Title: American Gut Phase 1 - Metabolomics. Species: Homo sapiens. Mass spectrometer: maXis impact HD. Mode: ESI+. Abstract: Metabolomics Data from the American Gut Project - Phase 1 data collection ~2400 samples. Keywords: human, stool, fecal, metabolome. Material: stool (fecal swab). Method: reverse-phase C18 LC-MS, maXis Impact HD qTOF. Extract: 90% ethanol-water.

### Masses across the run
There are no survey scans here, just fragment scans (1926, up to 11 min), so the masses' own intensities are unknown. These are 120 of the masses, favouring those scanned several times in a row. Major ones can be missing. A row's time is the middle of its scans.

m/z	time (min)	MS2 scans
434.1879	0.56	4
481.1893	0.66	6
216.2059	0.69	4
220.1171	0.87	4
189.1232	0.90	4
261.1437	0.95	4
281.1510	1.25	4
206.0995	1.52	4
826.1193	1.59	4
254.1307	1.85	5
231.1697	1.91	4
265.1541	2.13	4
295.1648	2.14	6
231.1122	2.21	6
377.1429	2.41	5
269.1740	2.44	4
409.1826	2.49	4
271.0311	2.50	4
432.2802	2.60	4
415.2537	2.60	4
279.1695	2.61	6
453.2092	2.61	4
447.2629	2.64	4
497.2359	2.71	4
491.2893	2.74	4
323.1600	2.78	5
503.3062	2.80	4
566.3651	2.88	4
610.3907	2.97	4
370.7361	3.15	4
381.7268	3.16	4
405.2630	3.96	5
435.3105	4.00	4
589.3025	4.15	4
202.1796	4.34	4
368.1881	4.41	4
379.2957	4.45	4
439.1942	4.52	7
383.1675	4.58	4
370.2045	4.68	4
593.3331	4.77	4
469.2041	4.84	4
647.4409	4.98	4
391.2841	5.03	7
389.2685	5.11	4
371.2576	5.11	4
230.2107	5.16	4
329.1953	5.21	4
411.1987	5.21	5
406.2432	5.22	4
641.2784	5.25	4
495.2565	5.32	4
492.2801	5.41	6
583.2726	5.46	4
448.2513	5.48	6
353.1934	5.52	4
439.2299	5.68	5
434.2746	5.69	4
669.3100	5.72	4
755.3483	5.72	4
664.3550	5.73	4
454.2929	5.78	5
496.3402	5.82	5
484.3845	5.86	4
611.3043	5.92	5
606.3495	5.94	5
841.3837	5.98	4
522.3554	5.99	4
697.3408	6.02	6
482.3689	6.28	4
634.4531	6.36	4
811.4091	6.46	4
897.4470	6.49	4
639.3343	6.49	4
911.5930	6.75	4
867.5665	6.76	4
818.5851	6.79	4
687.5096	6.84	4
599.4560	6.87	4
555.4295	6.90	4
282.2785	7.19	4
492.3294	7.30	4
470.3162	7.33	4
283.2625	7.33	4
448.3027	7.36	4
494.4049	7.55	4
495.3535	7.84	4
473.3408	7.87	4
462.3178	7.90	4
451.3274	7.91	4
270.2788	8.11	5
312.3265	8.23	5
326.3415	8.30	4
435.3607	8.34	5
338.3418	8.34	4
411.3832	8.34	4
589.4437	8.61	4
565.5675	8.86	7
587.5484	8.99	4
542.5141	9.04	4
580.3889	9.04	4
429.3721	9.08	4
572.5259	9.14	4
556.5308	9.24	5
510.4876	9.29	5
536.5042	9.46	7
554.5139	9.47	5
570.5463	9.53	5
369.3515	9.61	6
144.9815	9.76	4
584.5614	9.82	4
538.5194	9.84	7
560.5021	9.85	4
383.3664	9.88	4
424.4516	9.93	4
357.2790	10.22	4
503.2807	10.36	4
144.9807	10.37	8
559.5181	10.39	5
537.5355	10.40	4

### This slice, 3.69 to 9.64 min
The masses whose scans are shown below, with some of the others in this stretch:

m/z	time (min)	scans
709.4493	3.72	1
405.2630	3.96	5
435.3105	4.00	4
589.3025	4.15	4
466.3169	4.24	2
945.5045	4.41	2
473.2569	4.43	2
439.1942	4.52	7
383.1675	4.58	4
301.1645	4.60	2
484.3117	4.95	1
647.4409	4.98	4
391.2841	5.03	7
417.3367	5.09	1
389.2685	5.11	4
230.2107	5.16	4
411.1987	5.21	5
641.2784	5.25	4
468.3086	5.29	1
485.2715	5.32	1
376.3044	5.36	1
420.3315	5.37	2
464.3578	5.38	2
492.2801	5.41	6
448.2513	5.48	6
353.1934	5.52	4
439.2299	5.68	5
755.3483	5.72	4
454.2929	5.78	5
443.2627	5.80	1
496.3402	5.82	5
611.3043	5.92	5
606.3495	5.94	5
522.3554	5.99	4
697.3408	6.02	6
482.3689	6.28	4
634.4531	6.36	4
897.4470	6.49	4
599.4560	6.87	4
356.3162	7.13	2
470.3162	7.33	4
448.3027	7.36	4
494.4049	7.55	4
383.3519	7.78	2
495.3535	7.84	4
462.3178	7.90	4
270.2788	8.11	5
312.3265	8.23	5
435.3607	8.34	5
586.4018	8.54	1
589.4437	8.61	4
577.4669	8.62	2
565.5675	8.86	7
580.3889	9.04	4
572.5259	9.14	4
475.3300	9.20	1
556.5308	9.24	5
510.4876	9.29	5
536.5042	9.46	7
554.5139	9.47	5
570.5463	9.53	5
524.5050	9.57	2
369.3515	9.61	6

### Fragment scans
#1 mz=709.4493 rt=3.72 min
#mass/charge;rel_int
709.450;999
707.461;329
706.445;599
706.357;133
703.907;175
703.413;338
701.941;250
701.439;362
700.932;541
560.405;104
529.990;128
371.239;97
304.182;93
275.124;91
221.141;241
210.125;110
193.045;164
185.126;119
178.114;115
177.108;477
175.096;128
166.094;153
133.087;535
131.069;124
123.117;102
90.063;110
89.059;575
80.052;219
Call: Ion formula probably C34H65N2O13+. This ion alone may not settle the call.

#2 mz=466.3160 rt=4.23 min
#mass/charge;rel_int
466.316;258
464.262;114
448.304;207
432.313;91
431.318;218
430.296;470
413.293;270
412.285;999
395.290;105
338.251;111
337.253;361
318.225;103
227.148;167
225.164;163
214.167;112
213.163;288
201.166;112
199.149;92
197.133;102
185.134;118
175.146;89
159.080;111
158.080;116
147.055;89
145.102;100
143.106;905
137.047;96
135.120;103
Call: Ion formula C26H44NO6+; adduct and structure open. Likely class: Steroids and steroid derivatives.
Peak formulas, by exact mass: 466.316 precursor; 448.304 C26H42NO5+; 430.296 C26H40NO4+; 413.293 C26H39NO3+•; 412.285 C26H38NO3+; 338.251 C16H36NO6+; 337.253 C24H33O+; 318.225 C16H32NO5+; 225.164 C17H21+; 213.163 C16H21+; 197.133 C15H17+; 159.080 C11H11O+; 158.080 C7H12NO3+; 143.106 C8H15O2+

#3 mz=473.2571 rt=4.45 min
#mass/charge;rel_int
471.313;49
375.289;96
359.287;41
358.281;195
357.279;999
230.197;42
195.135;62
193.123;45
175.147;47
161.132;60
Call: Ursodeoxycholic acid 3-sulfate, CC(CCC(=O)O)C1CCC2C3C(O)CC4CC(OS(=O)(=O)O)CCC4(C)C3CCC12C or a close isomer (C24H40O7S, [M+H]+). Likely class: Steroids and steroid derivatives.
Peak formulas, by exact mass: 375.289 C24H39O3+; 357.279 C21H41O2S+; 175.147 C13H19+; 161.132 C12H17+
Candidates for C24H40O7S [M+H]+, with the chance of each: Ursodeoxycholic acid 3-sulfate, CC(CCC(=O)O)C1CCC2C3C(O)CC4CC(OS(=O)(=O)O)CCC4(C)C3CCC12C: 0.18; Chenodeoxycholic acid sulfate, CC(CCC(=O)O)C1CCC2C3C(OS(=O)(=O)O)CC4CC(O)CCC4(C)C3CCC12C: 0.08; deoxycholic acid 12-sulfate, CC(CCC(=O)O)C1CCC2C3CCC4CC(O)CCC4(C)C3CC(OS(=O)(=O)O)C12C: 0.04; none of these: 0.70

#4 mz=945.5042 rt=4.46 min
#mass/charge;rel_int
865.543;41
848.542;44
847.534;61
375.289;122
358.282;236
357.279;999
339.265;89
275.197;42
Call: Appears at about the same time as scan 3, and the two masses fit one molecule, C24H40O7S, as [M+H]+ there and [2M+H]+ here. The ion is then C48H81O14S2+.
Peak formulas, by exact mass: 865.543 C48H81O11S+; 847.534 C48H79O10S+; 339.265 C24H35O+
Candidates for C24H40O7S [2M+H]+, with the chance of each: Ursodeoxycholic acid 3-sulfate, CC(CCC(=O)O)C1CCC2C3C(O)CC4CC(OS(=O)(=O)O)CCC4(C)C3CCC12C: 0.13; CC(CCC(=O)O)C1CCC2C3CCC4CC(OS(=O)(=O)O)CCC4(C)C3CC(O)C12C: 0.12; deoxycholic acid 12-sulfate, CC(CCC(=O)O)C1CCC2C3CCC4CC(O)CCC4(C)C3CC(OS(=O)(=O)O)C12C: 0.06; Chenodeoxycholic acid sulfate, CC(CCC(=O)O)C1CCC2C3C(OS(=O)(=O)O)CC4CC(O)CCC4(C)C3CCC12C: 0.04; none of these: 0.65

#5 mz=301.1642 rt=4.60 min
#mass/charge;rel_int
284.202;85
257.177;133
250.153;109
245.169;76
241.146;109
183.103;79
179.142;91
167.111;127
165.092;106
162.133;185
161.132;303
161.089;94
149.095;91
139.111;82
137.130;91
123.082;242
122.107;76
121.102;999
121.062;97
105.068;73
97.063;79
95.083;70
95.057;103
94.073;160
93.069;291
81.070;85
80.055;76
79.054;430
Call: Ion formula C15H25O6+; adduct and structure open.
Peak formulas, by exact mass: 179.142 C12H19O+; 161.132 C12H17+; 149.095 C10H13O+; 139.111 C9H15O+; 121.102 C9H13+; 93.069 C7H9+; 81.070 C6H9+; 79.054 C6H7+

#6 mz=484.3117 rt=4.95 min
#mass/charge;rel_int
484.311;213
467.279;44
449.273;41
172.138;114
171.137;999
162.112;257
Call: Ion formula C22H46NO10+; adduct and structure open.
Peak formulas, by exact mass: 484.311 precursor; 449.273 C22H41O9+; 171.137 C10H19O2+; 162.112 C7H16NO3+

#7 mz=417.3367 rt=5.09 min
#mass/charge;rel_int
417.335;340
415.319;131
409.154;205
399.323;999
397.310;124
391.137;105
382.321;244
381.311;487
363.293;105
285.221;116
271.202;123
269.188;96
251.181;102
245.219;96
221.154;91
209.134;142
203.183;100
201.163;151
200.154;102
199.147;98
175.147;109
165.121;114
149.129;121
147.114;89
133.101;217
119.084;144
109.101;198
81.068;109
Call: Ion formula C27H45O3+; adduct and structure open.
Peak formulas, by exact mass: 417.335 precursor; 399.323 C27H43O2+; 382.321 C27H42O+•; 381.311 C27H41O+; 285.221 C20H29O+; 201.163 C15H21+; 200.154 C15H20+•; 199.147 C15H19+; 175.147 C13H19+; 133.101 C10H13+; 109.101 C8H13+

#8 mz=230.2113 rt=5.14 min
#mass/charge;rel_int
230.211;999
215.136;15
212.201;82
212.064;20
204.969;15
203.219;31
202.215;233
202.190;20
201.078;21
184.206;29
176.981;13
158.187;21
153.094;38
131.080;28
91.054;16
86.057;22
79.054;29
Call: Ion formula C13H28NO2+; adduct and structure open.
Peak formulas, by exact mass: 230.211 precursor; 212.201 C13H26NO+; 202.215 C12H28NO+; 184.206 C12H26N+; 91.054 C7H7+; 79.054 C6H7+

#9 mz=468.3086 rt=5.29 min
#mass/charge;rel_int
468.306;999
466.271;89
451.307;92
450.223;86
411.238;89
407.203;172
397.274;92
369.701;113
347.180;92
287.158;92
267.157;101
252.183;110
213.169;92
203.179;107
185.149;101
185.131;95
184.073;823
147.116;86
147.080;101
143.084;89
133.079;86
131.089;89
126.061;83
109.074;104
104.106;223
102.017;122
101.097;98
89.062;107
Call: lysophosphatidylcholine; LPC 14:0; C22H46NO7P; [M+H]+.
Peak formulas, by exact mass: 468.306 precursor; 397.274 C22H40NO3P+•; 203.179 C15H23+; 184.073 C5H15NO4P+; 147.116 C11H15+; 147.080 C10H11O+; 104.106 C5H14NO+; 101.097 C6H13O+

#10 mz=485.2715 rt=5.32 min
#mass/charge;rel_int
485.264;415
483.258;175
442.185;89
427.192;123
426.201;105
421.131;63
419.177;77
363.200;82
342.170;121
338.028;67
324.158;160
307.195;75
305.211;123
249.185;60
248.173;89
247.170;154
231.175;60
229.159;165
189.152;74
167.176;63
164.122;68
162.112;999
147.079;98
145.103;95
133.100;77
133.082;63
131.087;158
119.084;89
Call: Fragments with one fitting formula: 133.100 C10H13+, 119.084 C9H11+. Formula: undetermined. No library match.

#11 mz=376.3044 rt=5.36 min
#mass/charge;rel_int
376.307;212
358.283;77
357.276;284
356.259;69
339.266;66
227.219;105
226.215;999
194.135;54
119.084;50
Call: Likely formula C20H41NO5 ([M+H]+, ion C20H42NO5+). Likely class: Carboxylic acids and derivatives.
Peak formulas, by exact mass: 376.307 precursor; 226.215 C14H28NO+
Candidates for C20H41NO5 [M+H]+, with the chance of each: CCCCCCCCCCCC(=O)NCCOCCOCCOCCO: 0.38; none of these: 0.62

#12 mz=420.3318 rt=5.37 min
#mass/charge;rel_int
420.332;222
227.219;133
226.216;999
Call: Formula candidates: C22H46NO6+, score 0.55. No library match.

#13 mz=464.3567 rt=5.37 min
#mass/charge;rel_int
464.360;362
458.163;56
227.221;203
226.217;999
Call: Formula candidates: C24H50NO7+, score 0.40. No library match.

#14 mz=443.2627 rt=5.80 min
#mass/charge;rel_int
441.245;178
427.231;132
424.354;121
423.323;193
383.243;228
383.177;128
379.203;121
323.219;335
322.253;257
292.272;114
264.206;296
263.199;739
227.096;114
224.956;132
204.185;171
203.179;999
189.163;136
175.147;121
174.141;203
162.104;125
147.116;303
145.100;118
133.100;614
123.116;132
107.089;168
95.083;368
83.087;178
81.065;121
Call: Ion formula C23H39O8+; adduct and structure open.
Peak formulas, by exact mass: 427.231 C22H35O8+; 383.243 C21H35O6+; 323.219 C19H31O4+; 264.206 C17H28O2+•; 263.199 C17H27O2+; 203.179 C15H23+; 189.163 C14H21+; 175.147 C13H19+; 174.141 C13H18+•; 162.104 C11H14O+•; 147.116 C11H15+; 145.100 C11H13+; 133.100 C10H13+; 123.116 C9H15+
Candidates for C23H38O8 [M+H]+, with the chance of each: Cochliobolin E, CC(=O)OCC1C2C(COC3OC(CO)C(O)C(O)C3O)=C(C)C1(C)CCC2C(C)C: 0.11; none of these: 0.89

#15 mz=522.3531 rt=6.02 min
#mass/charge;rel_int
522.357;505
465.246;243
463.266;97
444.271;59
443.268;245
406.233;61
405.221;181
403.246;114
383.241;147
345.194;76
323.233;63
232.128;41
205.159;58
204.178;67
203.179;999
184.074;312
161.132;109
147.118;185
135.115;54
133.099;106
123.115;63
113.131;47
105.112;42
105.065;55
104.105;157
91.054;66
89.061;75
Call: Ion formula C26H53NO7P+; adduct and structure open. Likely class: Glycerophospholipids.
Peak formulas, by exact mass: 522.357 precursor; 406.233 C19H37NO6P+; 323.233 C16H36O4P+; 205.159 C14H21O+; 203.179 C15H23+; 161.132 C12H17+; 113.131 C8H17+; 91.054 C7H7+

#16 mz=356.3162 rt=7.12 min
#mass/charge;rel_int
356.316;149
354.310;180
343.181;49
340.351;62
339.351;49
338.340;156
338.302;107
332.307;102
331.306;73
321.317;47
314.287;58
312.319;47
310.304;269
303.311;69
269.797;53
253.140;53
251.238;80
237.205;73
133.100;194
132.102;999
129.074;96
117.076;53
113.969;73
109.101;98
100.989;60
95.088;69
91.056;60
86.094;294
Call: Likely formula C21H41NO3 ([M+H]+, ion C21H42NO3+). Likely class: Carboxylic acids and derivatives.
Peak formulas, by exact mass: 356.316 precursor; 133.100 C10H13+; 132.102 C6H14NO2+; 109.101 C8H13+
Candidates for C21H41NO3 [M+H]+, with the chance of each: 3-methyl-2-(pentadecanoylamino)pentanoic acid, CCCCCCCCCCCCCCC(=O)NC(C(=O)O)C(C)CC: 0.09; none of these: 0.91

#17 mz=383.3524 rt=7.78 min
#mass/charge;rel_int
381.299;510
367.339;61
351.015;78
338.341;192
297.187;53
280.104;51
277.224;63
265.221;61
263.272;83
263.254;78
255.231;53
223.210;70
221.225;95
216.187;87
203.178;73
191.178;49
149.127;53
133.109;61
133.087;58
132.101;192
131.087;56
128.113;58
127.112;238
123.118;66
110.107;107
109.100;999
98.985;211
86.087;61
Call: Ion formula C24H47O3+; adduct and structure open.
Peak formulas, by exact mass: 263.272 C19H35+; 255.231 C16H31O2+; 221.225 C16H29+; 203.178 C15H23+; 191.178 C14H23+; 127.112 C8H15O+; 109.100 C8H13+

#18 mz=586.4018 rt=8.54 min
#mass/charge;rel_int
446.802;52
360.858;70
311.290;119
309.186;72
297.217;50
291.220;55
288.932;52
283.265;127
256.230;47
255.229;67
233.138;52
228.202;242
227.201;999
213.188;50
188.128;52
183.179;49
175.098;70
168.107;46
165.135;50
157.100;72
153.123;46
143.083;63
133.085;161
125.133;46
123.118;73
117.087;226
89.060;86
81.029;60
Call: Fragments with one fitting formula: 157.100 C12H13+, 89.060 C4H9O2+. Formula: undetermined. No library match.

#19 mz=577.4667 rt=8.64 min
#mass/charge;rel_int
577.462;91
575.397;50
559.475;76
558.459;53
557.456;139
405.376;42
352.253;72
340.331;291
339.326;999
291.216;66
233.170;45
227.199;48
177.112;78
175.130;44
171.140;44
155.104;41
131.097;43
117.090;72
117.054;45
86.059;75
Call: Likely formula C32H64O8 ([M+H]+, ion C32H65O8+).
Peak formulas, by exact mass: 577.462 precursor; 339.326 C22H43O2+; 291.216 C15H31O5+; 227.199 C14H27O2+; 117.090 C6H13O2+; 117.054 C5H9O3+
Candidates for C32H64O8 [M+H]+, with the chance of each: CCCCCCCCCCCCCCCCCC(=O)OCCCCOCCOCCOCCOCCOCCO: 0.19; CCCCCCCCCCCCCCCCCCCC(=O)OCCOCCOCCOCCOCCOCCO (in silico): 0.13; CCCCCCCCC=CCCCCCCCCOCCOCCOCCOCCOCCOCCOCCO: 0.03; none of these: 0.65

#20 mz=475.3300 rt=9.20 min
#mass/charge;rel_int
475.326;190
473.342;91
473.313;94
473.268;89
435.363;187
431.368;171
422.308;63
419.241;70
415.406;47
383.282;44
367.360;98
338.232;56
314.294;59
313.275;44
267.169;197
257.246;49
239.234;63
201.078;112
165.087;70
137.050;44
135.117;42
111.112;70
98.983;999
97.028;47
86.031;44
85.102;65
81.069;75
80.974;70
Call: Fragments with one fitting formula: 85.102 C6H13+, 81.069 C6H9+. Formula: undetermined. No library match.

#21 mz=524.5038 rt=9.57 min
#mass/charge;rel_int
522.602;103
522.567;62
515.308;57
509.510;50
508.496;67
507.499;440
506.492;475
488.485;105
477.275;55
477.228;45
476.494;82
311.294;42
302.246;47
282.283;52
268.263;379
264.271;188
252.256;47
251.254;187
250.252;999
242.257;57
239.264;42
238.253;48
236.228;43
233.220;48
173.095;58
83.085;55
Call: Likely formula C33H65NO3 ([M+H]+, ion C33H66NO3+).
Peak formulas, by exact mass: 506.492 C33H64NO2+; 311.294 C20H39O2+; 268.263 C17H34NO+; 250.252 C17H32N+; 238.253 C16H32N+; 83.085 C6H11+

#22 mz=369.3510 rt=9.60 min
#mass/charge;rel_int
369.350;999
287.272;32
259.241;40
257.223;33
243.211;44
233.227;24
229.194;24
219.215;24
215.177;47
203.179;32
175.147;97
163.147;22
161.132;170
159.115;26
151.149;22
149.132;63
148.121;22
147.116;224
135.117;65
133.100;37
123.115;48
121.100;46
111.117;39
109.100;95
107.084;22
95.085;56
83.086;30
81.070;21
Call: Ion formula C27H45+; adduct and structure open. Likely class: Steroids and steroid derivatives. Possibly formed in the source.
Peak formulas, by exact mass: 369.350 precursor; 287.272 C21H35+; 259.241 C19H31+; 243.211 C18H27+; 233.227 C17H29+; 229.194 C17H25+; 215.177 C16H23+; 203.179 C15H23+; 175.147 C13H19+; 163.147 C12H19+; 161.132 C12H17+; 149.132 C11H17+; 147.116 C11H15+; 135.117 C10H15+; 133.100 C10H13+; 121.100 C9H13+; 111.117 C8H15+; 109.100 C8H13+; 107.084 C8H11+; 95.085 C7H11+; 83.086 C6H11+; 81.070 C6H9+

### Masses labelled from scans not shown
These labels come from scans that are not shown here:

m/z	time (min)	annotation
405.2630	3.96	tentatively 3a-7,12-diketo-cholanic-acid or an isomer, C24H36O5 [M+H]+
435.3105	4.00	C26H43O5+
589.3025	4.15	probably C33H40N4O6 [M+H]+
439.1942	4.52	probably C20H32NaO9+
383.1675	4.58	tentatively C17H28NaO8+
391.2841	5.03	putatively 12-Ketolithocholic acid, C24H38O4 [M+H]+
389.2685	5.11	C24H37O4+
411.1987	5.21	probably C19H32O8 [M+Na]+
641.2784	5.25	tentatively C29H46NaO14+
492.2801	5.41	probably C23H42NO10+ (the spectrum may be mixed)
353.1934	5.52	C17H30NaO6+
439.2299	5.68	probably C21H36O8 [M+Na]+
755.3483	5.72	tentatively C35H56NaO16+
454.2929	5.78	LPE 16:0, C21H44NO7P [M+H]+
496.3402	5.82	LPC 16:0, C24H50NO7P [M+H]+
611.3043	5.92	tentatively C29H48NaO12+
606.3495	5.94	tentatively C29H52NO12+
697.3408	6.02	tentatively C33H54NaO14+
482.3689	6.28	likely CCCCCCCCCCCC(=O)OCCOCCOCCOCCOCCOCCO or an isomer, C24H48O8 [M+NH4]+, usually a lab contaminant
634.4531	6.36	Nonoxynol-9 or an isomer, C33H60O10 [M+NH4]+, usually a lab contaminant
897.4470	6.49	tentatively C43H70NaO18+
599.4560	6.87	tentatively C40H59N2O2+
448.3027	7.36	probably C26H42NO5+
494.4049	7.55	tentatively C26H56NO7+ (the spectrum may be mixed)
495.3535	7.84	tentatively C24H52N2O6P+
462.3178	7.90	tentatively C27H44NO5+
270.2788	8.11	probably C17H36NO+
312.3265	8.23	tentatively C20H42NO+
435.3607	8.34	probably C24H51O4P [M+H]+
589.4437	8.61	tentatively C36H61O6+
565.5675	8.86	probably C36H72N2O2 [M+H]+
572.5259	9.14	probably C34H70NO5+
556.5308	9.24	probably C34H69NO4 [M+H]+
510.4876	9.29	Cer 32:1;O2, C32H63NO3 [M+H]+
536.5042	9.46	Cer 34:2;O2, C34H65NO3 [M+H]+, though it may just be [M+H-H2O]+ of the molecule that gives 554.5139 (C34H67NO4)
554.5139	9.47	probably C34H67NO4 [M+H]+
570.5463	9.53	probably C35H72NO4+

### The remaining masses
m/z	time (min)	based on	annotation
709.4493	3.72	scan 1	tentatively C34H65N2O13+
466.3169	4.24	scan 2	C26H44NO6+
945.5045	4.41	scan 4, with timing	probably [2M+H]+ of the molecule that gives 473.2569 (Ursodeoxycholic acid 3-sulfate or an isomer)
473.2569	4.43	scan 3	Ursodeoxycholic acid 3-sulfate or an isomer, C24H40O7S [M+H]+
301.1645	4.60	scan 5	C15H25O6+
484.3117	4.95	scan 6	C22H46NO10+
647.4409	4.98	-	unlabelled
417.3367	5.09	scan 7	C27H45O3+
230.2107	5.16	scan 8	C13H28NO2+
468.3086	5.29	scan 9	LPC 14:0, C22H46NO7P [M+H]+
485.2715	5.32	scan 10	unlabelled
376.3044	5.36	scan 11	probably C20H41NO5 [M+H]+
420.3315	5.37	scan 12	unlabelled
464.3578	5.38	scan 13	unlabelled
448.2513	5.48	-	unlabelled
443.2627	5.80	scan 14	C23H39O8+
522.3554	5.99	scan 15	C26H53NO7P+
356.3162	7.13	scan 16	probably C21H41NO3 [M+H]+
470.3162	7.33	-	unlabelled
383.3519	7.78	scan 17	C24H47O3+
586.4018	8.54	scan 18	unlabelled
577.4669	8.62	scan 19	probably C32H64O8 [M+H]+
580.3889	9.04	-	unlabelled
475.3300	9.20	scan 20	unlabelled
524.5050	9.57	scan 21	probably C33H65NO3 [M+H]+
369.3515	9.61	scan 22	C27H45+

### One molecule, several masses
- At 4.43 min, 2 masses probably come from one molecule, Ursodeoxycholic acid 3-sulfate or an isomer (C24H40O7S): 473.2569 [M+H]+ and 945.5045 [2M+H]+.